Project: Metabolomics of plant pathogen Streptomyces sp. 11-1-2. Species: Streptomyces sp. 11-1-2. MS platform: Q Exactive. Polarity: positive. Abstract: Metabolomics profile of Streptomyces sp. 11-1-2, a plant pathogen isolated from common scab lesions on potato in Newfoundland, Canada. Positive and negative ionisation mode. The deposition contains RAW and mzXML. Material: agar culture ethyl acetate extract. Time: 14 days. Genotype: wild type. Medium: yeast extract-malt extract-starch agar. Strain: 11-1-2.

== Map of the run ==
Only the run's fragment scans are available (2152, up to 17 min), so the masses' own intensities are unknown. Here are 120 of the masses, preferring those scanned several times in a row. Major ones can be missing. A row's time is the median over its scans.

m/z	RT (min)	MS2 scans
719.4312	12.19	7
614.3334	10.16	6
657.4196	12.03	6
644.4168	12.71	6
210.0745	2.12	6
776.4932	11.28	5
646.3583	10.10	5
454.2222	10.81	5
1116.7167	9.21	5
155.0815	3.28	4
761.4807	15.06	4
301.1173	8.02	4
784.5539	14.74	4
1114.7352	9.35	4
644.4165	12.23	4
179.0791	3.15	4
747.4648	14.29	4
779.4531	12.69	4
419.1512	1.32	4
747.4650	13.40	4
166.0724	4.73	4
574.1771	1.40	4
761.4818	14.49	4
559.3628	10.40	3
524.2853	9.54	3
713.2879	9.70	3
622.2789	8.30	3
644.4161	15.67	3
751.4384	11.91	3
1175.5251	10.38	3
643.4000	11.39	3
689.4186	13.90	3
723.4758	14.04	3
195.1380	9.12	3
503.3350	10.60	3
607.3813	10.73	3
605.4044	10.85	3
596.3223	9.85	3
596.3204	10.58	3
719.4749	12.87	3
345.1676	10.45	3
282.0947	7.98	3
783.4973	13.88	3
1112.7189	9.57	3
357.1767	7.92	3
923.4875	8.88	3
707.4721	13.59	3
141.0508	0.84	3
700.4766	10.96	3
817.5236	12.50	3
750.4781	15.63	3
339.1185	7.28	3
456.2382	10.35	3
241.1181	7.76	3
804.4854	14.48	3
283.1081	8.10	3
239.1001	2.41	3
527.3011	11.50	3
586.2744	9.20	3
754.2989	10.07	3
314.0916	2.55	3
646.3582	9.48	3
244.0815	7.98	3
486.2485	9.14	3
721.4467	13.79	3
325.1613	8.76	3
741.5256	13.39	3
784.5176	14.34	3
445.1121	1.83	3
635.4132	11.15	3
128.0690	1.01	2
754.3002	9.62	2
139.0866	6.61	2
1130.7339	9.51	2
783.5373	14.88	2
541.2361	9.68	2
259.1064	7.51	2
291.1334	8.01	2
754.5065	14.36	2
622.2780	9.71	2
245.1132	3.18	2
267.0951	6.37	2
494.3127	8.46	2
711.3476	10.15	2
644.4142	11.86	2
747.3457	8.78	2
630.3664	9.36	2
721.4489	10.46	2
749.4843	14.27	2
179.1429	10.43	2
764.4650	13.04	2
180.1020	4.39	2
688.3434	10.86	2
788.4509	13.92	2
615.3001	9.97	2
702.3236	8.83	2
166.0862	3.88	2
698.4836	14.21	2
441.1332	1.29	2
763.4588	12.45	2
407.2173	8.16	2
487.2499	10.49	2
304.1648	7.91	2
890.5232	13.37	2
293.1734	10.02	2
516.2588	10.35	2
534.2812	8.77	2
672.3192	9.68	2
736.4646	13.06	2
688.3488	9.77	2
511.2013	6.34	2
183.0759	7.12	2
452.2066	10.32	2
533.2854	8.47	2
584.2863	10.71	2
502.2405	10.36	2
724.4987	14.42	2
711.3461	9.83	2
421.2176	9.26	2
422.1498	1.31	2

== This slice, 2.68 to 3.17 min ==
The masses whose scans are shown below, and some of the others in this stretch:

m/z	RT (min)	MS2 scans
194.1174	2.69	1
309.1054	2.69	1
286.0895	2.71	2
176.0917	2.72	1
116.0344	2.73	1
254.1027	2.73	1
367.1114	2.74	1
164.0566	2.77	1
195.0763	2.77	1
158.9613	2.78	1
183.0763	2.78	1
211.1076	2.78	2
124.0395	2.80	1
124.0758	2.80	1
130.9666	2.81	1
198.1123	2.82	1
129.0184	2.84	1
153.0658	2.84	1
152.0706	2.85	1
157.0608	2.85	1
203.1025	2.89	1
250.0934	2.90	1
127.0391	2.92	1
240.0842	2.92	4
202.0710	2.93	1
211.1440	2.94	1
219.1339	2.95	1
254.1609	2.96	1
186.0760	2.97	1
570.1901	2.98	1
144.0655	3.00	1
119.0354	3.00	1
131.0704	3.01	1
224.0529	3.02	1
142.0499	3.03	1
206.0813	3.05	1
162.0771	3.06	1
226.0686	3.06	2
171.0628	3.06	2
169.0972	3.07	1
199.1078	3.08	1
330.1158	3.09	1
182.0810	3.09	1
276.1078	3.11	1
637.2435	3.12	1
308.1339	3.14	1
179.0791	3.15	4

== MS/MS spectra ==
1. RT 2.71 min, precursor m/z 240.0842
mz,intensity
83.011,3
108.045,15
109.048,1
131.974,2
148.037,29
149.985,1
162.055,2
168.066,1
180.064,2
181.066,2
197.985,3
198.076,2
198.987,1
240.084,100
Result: Ion C9H15NNaO5+, likely [M+Na]+ of C9H15NO5; structure open. (p = 0.76).
Peak assignments: 240.084 precursor | 198.076 C9H12NO4+ | 180.064 C7H11NNaO3+ | 162.055 C9H8NO2+ | 148.037 C6H7NNaO2+ | 108.045 C6H6NO+ | 83.011 C2H4NaO2+

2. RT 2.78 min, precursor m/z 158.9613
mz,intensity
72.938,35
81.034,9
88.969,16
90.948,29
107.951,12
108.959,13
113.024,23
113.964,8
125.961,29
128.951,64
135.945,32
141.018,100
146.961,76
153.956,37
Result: Likely salt cluster ion. (p = 0.80)

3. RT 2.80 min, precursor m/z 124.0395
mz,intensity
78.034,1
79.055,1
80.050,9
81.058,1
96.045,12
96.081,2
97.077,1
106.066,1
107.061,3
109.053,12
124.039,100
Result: [M+H]+ of C6H5NO2; best candidate, uncertain: nicotinic acid, O=C(O)c1cccnc1. (p = 0.61). Likely class: Pyridines and derivatives.
Peak assignments: 124.039 precursor | 96.045 C5H6NO+ | 80.050 C5H6N+ | 78.034 C5H4N+
Candidates for C6H5NO2 [M+H]+, with the chance of each: 61% nicotinic acid, O=C(O)c1cccnc1 | 39% not listed

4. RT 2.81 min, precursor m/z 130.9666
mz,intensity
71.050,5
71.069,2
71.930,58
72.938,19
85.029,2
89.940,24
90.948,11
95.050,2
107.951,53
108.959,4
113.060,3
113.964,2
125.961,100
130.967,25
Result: Likely inorganic or metal-containing ion. (p = 0.80)

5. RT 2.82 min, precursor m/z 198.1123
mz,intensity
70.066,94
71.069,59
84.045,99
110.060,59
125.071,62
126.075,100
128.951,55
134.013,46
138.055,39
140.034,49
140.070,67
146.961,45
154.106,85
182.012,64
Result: Tentative composition C10H16NO3+. (p = 0.63).
Peak assignments: 140.070 C7H10NO2+ | 140.034 C6H6NO3+ | 138.055 C7H8NO2+ | 110.060 C6H8NO+ | 84.045 C4H6NO+ | 70.066 C4H8N+

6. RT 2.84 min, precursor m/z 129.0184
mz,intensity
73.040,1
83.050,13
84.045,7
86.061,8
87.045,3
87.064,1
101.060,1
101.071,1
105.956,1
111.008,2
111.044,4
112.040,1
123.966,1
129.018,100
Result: Neutral losses: H2O to 111.008. Small ions: 111.008 C5H3O3+.

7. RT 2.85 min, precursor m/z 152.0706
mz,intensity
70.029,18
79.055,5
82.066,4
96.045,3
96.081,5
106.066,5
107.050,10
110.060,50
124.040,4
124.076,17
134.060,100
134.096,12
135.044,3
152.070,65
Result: The ion is C8H10NO2+. This scan alone may not settle the call. (p = 0.98).
Peak assignments: 152.070 precursor | 134.060 C8H8NO+ | 124.076 C7H10NO+ | 124.040 C6H6NO2+ | 110.060 C6H8NO+ | 107.050 C7H7O+ | 106.066 C7H8N+ | 96.081 C6H10N+ | 82.066 C5H8N+ | 79.055 C6H7+ | 70.029 C3H4NO+

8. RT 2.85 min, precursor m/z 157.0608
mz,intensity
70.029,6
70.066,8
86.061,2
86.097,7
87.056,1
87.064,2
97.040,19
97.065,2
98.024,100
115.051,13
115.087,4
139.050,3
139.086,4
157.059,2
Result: Ion C6H9N2O3+, likely [M+H]+ of C6H8N2O3; structure open. (p = 0.79).
Peak assignments: 115.051 C4H7N2O2+ | 98.024 C4H4NO2+ | 97.040 C4H5N2O+ | 70.066 C4H8N+ | 70.029 C3H4NO+
Candidates for C6H8N2O3 [M+H]+, with the chance of each: 31% N'-acetylbut-2-enediamide, CC(=O)NC(=O)C=CC(N)=O | 8% 3-acetamido-N-formylprop-2-enamide, CC(=O)NC=CC(=O)NC=O | 61% not listed

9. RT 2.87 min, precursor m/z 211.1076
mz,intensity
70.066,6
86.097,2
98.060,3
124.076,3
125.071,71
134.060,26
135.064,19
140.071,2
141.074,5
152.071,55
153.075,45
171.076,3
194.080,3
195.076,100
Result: The ion is C10H15N2O3+. (p = 0.95).
Peak assignments: 195.076 C9H11N2O3+ | 152.071 C8H10NO2+ | 134.060 C8H8NO+ | 125.071 C6H9N2O+ | 70.066 C4H8N+

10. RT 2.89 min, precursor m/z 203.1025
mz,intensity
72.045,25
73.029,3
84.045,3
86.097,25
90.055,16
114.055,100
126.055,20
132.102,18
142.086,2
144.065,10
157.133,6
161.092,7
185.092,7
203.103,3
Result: Ion C8H15N2O4+, likely [M+H]+ of C8H14N2O4; structure open. (p = 0.97). Likely class: Carboxylic acids and derivatives.
Peak assignments: 203.103 precursor | 185.092 C8H13N2O3+ | 161.092 C6H13N2O3+ | 144.065 C6H10NO3+ | 132.102 C6H14NO2+ | 126.055 C6H8NO2+ | 114.055 C5H8NO2+ | 90.055 C3H8NO2+ | 86.097 C5H12N+ | 72.045 C3H6NO+
Candidates for C8H14N2O4 [M+H]+, with the chance of each: 8% 3-(3-acetamidopropanoylamino)propanoic acid, CC(=O)NCCC(=O)NCCC(=O)O | 5% 2-[[(2S)-2-acetamidopropanoyl]amino]propanoic acid, CC(=O)NC(C)C(=O)NC(C)C(=O)O | 4% 2-(3-acetamidopropanoylamino)propanoic acid, CC(=O)NCCC(=O)NC(C)C(=O)O (in silico) | 83% not listed

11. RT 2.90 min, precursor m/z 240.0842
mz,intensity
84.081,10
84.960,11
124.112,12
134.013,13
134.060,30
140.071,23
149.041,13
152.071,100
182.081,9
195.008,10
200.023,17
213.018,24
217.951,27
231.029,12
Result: Ion C9H15NNaO5+, likely [M+Na]+ of C9H15NO5; structure open. This scan alone may not settle the call. (p = 0.74).
Peak assignments: 182.081 C9H12NO3+ | 152.071 C8H10NO2+ | 140.071 C7H10NO2+ | 134.060 C8H8NO+ | 84.081 C5H10N+

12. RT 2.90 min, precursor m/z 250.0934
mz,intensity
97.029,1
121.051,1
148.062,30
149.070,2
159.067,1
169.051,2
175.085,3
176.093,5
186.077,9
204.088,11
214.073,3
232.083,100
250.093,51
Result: Ion C10H12N5O3+, likely [M+H]+ of C10H11N5O3; structure open. (p = 0.97).
Peak assignments: 250.093 precursor | 232.083 C10H10N5O2+ | 204.088 C9H10N5O+ | 186.077 C9H8N5+ | 176.093 C8H10N5+ | 148.062 C6H6N5+
Candidates for C10H11N5O3 [M+H]+, with the chance of each: 8% O=C(O)C(=CCNc1ncnc2nc[nH]c12)CO (in silico) | 6% 8,5'-Cyclo-2'-deoxyadenosine, Nc1ncnc2c1nc1n2C2CC(O)C(O2)C1O | 86% not listed

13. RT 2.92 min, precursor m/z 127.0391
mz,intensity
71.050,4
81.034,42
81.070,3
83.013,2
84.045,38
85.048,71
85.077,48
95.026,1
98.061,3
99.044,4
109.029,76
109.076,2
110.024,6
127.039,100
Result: The ion is C6H7O3+.

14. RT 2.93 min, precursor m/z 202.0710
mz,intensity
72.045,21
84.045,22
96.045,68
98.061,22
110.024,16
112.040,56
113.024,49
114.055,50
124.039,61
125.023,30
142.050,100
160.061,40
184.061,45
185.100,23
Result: The ion is C8H12NO5+. (p = 1.00).
Peak assignments: 184.061 C8H10NO4+ | 160.061 C6H10NO4+ | 142.050 C6H8NO3+ | 125.023 C6H5O3+ | 124.039 C6H6NO2+ | 114.055 C5H8NO2+ | 113.024 C5H5O3+ | 112.040 C5H6NO2+ | 110.024 C5H4NO2+ | 98.061 C5H8NO+ | 96.045 C5H6NO+ | 84.045 C4H6NO+ | 72.045 C3H6NO+
Candidates, with the chance of each: 17% CC(=O)NC1C(=O)OC(CO)C(O)C1O as [M+H-H2O]+ | 12% CC(=O)NC1=CC(O)C(CO)OC1=O as [M+H]+ | 5% CC(=O)NC1C2OCC(O2)C2OC12O as [M+H]+ | 66% not listed

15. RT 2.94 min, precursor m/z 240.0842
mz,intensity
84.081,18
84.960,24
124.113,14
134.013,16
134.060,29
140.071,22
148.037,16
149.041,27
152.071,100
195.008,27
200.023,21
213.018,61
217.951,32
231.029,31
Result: Small ions: 140.071 C7H10NO2+, 84.081 C5H10N+. Possible markers: 84.081 (lysine or pipecolate immonium).

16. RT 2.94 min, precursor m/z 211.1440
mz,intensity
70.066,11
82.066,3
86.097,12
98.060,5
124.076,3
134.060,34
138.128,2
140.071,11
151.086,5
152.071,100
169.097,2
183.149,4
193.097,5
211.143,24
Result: The ion is C11H19N2O2+. (p = 1.00). Likely class: Carboxylic acids and derivatives.
Peak assignments: 211.143 precursor | 152.071 C8H10NO2+ | 151.086 C8H11N2O+ | 140.071 C7H10NO2+ | 134.060 C8H8NO+ | 98.060 C5H8NO+ | 86.097 C5H12N+ | 70.066 C4H8N+

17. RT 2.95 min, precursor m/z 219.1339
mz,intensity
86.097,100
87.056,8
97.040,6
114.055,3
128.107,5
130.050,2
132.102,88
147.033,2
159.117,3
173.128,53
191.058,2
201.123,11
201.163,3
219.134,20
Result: Likely Serylleucine, CC(C)CC(NC(=O)C(N)CO)C(=O)O or a close isomer (C9H18N2O4, [M+H]+). (p = 0.70). Likely class: Carboxylic acids and derivatives.
Peak assignments: 219.134 precursor | 201.123 C9H17N2O3+ | 173.128 C8H17N2O2+ | 132.102 C6H14NO2+ | 128.107 C7H14NO+ | 97.040 C4H5N2O+ | 87.056 C3H7N2O+ | 86.097 C5H12N+

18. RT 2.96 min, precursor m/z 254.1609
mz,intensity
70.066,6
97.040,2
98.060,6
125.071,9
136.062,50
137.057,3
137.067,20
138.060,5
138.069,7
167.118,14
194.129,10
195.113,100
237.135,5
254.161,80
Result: [M+H]+ of C11H19N5O2; a weak lead is Verpacamide A, NC(N)=NCCCC1NC(=O)C2CCCN2C1=O or something close to it. (p = 0.60). Likely class: Carboxylic acids and derivatives.
Peak assignments: 254.161 precursor | 237.135 C11H17N4O2+ | 195.113 C10H15N2O2+ | 194.129 C10H16N3O+ | 167.118 C9H15N2O+ | 136.062 C5H6N5+ | 125.071 C6H9N2O+ | 98.060 C5H8NO+ | 70.066 C4H8N+

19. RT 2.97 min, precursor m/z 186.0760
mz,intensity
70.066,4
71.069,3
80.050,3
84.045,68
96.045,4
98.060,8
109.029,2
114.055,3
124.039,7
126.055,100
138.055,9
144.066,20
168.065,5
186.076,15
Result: The ion is C8H12NO4+. (p = 1.00).
Peak assignments: 186.076 precursor | 168.065 C8H10NO3+ | 144.066 C6H10NO3+ | 138.055 C7H8NO2+ | 126.055 C6H8NO2+ | 124.039 C6H6NO2+ | 98.060 C5H8NO+ | 96.045 C5H6NO+ | 84.045 C4H6NO+ | 70.066 C4H8N+

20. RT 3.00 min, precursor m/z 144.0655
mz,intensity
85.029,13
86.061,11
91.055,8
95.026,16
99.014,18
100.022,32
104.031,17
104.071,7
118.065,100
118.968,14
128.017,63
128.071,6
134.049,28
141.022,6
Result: Tentative composition C6H10NO3+. Some main peaks are unassigned, so the spectrum may be mixed.

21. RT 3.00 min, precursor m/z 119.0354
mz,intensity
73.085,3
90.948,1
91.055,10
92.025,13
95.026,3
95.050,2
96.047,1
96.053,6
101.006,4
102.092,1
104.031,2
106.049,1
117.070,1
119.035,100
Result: Neutral losses: HCN to 92.025. Small ions: 92.025 C4H2N3+.

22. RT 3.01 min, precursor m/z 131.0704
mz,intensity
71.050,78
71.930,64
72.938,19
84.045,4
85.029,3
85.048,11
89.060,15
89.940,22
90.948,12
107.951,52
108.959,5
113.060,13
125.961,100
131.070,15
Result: Likely inorganic or metal-containing ion. (p = 0.80)

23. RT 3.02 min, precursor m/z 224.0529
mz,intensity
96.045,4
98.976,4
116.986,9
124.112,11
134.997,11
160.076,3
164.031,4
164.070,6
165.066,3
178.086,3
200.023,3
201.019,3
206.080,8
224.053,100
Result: Tentative composition C8H11NNaO5+. Another ion of the same compound would help confirm this.

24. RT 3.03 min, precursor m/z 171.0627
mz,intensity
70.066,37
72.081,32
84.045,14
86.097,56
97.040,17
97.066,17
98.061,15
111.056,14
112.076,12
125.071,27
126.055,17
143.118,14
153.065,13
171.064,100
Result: Small ions: 126.055 C6H8NO2+, 125.071 C6H9N2O+, 111.056 C5H7N2O+, 98.061 C5H8NO+, 97.040 C4H5N2O+.

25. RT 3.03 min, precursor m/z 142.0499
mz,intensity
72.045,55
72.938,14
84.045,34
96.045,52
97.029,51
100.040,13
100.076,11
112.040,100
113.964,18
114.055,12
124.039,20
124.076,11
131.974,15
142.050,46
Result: The ion is C6H8NO3+. (p = 0.98).
Peak assignments: 142.050 precursor | 124.039 C6H6NO2+ | 114.055 C5H8NO2+ | 112.040 C5H6NO2+ | 100.040 C4H6NO2+ | 97.029 C5H5O2+ | 96.045 C5H6NO+ | 84.045 C4H6NO+ | 72.045 C3H6NO+

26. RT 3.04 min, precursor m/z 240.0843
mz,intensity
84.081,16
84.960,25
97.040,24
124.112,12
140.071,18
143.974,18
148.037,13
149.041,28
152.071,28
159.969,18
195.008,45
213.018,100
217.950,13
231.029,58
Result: Small ions: 140.071 C7H10NO2+, 97.040 C4H5N2O+, 84.081 C5H10N+. Possible markers: 84.081 (lysine or pipecolate immonium).

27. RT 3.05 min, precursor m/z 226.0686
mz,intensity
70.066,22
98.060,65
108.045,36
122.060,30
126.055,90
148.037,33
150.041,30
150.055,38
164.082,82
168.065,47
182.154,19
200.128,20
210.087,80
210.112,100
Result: Ion C8H13NNaO5+, likely [M+Na]+ of C8H13NO5; structure open. Another ion of the same compound would help confirm this. (p = 0.77).
Peak assignments: 168.065 C8H10NO3+ | 150.055 C8H8NO2+ | 148.037 C6H7NNaO2+ | 126.055 C6H8NO2+ | 122.060 C7H8NO+ | 108.045 C6H6NO+ | 98.060 C5H8NO+ | 70.066 C4H8N+

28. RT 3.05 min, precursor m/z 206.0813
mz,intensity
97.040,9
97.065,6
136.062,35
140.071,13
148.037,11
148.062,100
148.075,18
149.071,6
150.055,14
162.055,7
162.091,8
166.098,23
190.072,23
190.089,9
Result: Small ions: 148.075 C9H10NO+, 140.071 C7H10NO2+, 97.065 C6H9O+, 97.040 C4H5N2O+.

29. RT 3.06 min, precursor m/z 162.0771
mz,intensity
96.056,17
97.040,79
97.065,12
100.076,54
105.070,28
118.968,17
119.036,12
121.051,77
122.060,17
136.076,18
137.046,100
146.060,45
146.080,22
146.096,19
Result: Small ions: 121.051 C5H5N4+, 119.036 C5H3N4+, 100.076 C5H10NO+, 97.065 C6H9O+, 97.040 C4H5N2O+, 96.056 C4H6N3+.

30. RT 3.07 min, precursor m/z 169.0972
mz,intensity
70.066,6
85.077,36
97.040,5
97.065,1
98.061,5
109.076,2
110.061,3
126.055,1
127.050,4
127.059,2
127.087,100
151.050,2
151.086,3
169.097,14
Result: The ion is C8H13N2O2+. (p = 0.99).
Peak assignments: 169.097 precursor | 127.087 C6H11N2O+ | 127.050 C5H7N2O2+ | 98.061 C5H8NO+ | 97.040 C4H5N2O+ | 85.077 C4H9N2+ | 70.066 C4H8N+

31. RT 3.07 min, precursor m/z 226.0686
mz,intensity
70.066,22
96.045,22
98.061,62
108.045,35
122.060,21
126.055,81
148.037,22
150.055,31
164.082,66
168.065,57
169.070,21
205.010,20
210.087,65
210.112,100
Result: Ion C8H13NNaO5+, likely [M+Na]+ of C8H13NO5; structure open. Another ion of the same compound would help confirm this. (p = 0.79).
Peak assignments: 168.065 C8H10NO3+ | 150.055 C8H8NO2+ | 148.037 C6H7NNaO2+ | 126.055 C6H8NO2+ | 122.060 C7H8NO+ | 108.045 C6H6NO+ | 98.061 C5H8NO+ | 96.045 C5H6NO+ | 70.066 C4H8N+

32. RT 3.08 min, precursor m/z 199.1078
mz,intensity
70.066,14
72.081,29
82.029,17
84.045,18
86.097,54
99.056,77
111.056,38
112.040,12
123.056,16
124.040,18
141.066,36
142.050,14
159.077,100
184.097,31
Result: Ion C9H15N2O3+, likely [M+H]+ of C9H14N2O3; structure open. (p = 0.82).
Peak assignments: 159.077 C6H11N2O3+ | 142.050 C6H8NO3+ | 141.066 C6H9N2O2+ | 124.040 C6H6NO2+ | 123.056 C6H7N2O+ | 112.040 C5H6NO2+ | 111.056 C5H7N2O+ | 99.056 C4H7N2O+ | 86.097 C5H12N+ | 84.045 C4H6NO+ | 82.029 C4H4NO+ | 72.081 C4H10N+ | 70.066 C4H8N+

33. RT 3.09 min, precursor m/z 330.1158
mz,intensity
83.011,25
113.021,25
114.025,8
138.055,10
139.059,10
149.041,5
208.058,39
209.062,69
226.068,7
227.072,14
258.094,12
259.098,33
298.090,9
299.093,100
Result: Ion C12H21NNaO8+, likely [M+Na]+ of C12H21NO8; structure open.

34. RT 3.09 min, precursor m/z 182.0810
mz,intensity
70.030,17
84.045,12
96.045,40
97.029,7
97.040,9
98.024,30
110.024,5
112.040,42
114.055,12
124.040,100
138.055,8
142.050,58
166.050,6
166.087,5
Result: The ion is C9H12NO3+. (p = 0.98).
Peak assignments: 166.050 C8H8NO3+ | 142.050 C6H8NO3+ | 138.055 C7H8NO2+ | 124.040 C6H6NO2+ | 114.055 C5H8NO2+ | 112.040 C5H6NO2+ | 110.024 C5H4NO2+ | 98.024 C4H4NO2+ | 97.029 C5H5O2+ | 96.045 C5H6NO+ | 84.045 C4H6NO+ | 70.030 C3H4NO+

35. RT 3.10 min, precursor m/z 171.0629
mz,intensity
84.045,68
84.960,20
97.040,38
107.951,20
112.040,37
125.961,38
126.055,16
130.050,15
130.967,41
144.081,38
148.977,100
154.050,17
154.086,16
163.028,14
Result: Small ions: 130.050 C5H8NO3+, 126.055 C6H8NO2+, 112.040 C5H6NO2+, 97.040 C4H5N2O+.

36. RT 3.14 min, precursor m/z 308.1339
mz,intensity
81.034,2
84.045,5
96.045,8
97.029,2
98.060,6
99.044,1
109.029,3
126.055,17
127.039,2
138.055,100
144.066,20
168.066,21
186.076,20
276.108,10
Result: Appears at about the same time as scan 33, and together they fit one molecule, C12H21NO8, as [M+Na]+ there and [M+H]+ here. [M+H]+ of C12H21NO8; a weak lead is COC1OC(CO)C(O)C(OC(C)C(=O)O)C1NC(C)=O or something close to it. (p = 0.52). Likely class: Organooxygen compounds.
Peak assignments: 276.108 C11H18NO7+ | 186.076 C8H12NO4+ | 168.066 C8H10NO3+ | 144.066 C6H10NO3+ | 138.055 C7H8NO2+ | 126.055 C6H8NO2+ | 98.060 C5H8NO+ | 96.045 C5H6NO+ | 84.045 C4H6NO+
Candidates for C12H21NO8 [M+H]+, with the chance of each: 44% COC1OC(CO)C(O)C(OC(C)C(=O)O)C1NC(C)=O | 56% not listed

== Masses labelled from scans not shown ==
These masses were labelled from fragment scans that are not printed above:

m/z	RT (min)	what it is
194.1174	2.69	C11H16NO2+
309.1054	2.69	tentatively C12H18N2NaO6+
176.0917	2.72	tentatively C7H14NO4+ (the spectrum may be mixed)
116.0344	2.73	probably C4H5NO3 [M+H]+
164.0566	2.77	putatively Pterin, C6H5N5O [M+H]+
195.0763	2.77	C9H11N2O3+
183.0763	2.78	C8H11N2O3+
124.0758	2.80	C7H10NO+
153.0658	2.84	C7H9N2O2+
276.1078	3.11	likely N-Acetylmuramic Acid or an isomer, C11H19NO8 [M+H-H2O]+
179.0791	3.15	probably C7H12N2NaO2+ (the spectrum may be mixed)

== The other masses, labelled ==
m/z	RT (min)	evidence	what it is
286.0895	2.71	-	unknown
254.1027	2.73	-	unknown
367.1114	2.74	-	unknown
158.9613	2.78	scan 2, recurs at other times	probably a salt cluster ion (perhaps background, or a peak's tail)
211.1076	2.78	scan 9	C10H15N2O3+
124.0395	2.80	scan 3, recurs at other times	tentatively nicotinic acid, C6H5NO2 [M+H]+ (perhaps background, or a peak's tail)
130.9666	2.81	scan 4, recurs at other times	probably an inorganic or metal-containing ion (perhaps background, or a peak's tail)
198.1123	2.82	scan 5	tentatively C10H16NO3+
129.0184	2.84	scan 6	unknown
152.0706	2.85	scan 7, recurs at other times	probably C8H10NO2+ (perhaps background, or a peak's tail)
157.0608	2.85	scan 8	probably C6H8N2O3 [M+H]+
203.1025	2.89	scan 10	probably C8H14N2O4 [M+H]+
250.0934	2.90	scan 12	probably C10H11N5O3 [M+H]+
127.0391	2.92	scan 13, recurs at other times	probably C6H7O3+ (perhaps background, or a peak's tail)
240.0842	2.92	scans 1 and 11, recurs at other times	probably C9H15NO5 [M+Na]+ (perhaps background, or a peak's tail)
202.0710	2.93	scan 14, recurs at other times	C8H12NO5+ (perhaps background, or a peak's tail)
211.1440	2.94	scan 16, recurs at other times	C11H19N2O2+ (perhaps background, or a peak's tail)
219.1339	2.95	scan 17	likely Serylleucine or an isomer, C9H18N2O4 [M+H]+
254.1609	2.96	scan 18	tentatively Verpacamide A or an isomer, C11H19N5O2 [M+H]+
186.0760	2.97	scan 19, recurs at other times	C8H12NO4+ (perhaps background, or a peak's tail)
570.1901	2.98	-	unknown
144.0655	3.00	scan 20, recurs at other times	tentatively C6H10NO3+ (the spectrum may be mixed) (perhaps background, or a peak's tail)
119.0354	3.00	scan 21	unknown
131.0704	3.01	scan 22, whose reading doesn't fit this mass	unknown
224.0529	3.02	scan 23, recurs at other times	tentatively C8H11NNaO5+ (perhaps background, or a peak's tail)
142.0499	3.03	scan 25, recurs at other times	C6H8NO3+ (perhaps background, or a peak's tail)
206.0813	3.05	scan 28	unknown
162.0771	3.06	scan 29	unknown
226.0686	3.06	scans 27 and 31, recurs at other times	probably C8H13NO5 [M+Na]+ (perhaps background, or a peak's tail)
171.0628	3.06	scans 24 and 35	unknown
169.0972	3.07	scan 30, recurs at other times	C8H13N2O2+ (perhaps background, or a peak's tail)
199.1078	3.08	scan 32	probably C9H14N2O3 [M+H]+
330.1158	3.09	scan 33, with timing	probably [M+Na]+ of the molecule that gives 308.1339 (tentatively COC1OC(CO)C(O)C(OC(C)C(=O)O)C1NC(C)=O or an isomer)
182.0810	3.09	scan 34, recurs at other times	C9H12NO3+ (perhaps background, or a peak's tail)
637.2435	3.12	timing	probably [2M+Na]+ of the molecule that gives 308.1339 (tentatively COC1OC(CO)C(O)C(OC(C)C(=O)O)C1NC(C)=O or an isomer)
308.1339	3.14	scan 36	tentatively COC1OC(CO)C(O)C(OC(C)C(=O)O)C1NC(C)=O or an isomer, C12H21NO8 [M+H]+

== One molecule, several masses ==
- At 3.14 min, 3 masses probably come from one molecule, tentatively COC1OC(CO)C(O)C(OC(C)C(=O)O)C1NC(C)=O or an isomer (C12H21NO8): 308.1339 [M+H]+, 330.1158 [M+Na]+ and 637.2435 [2M+Na]+.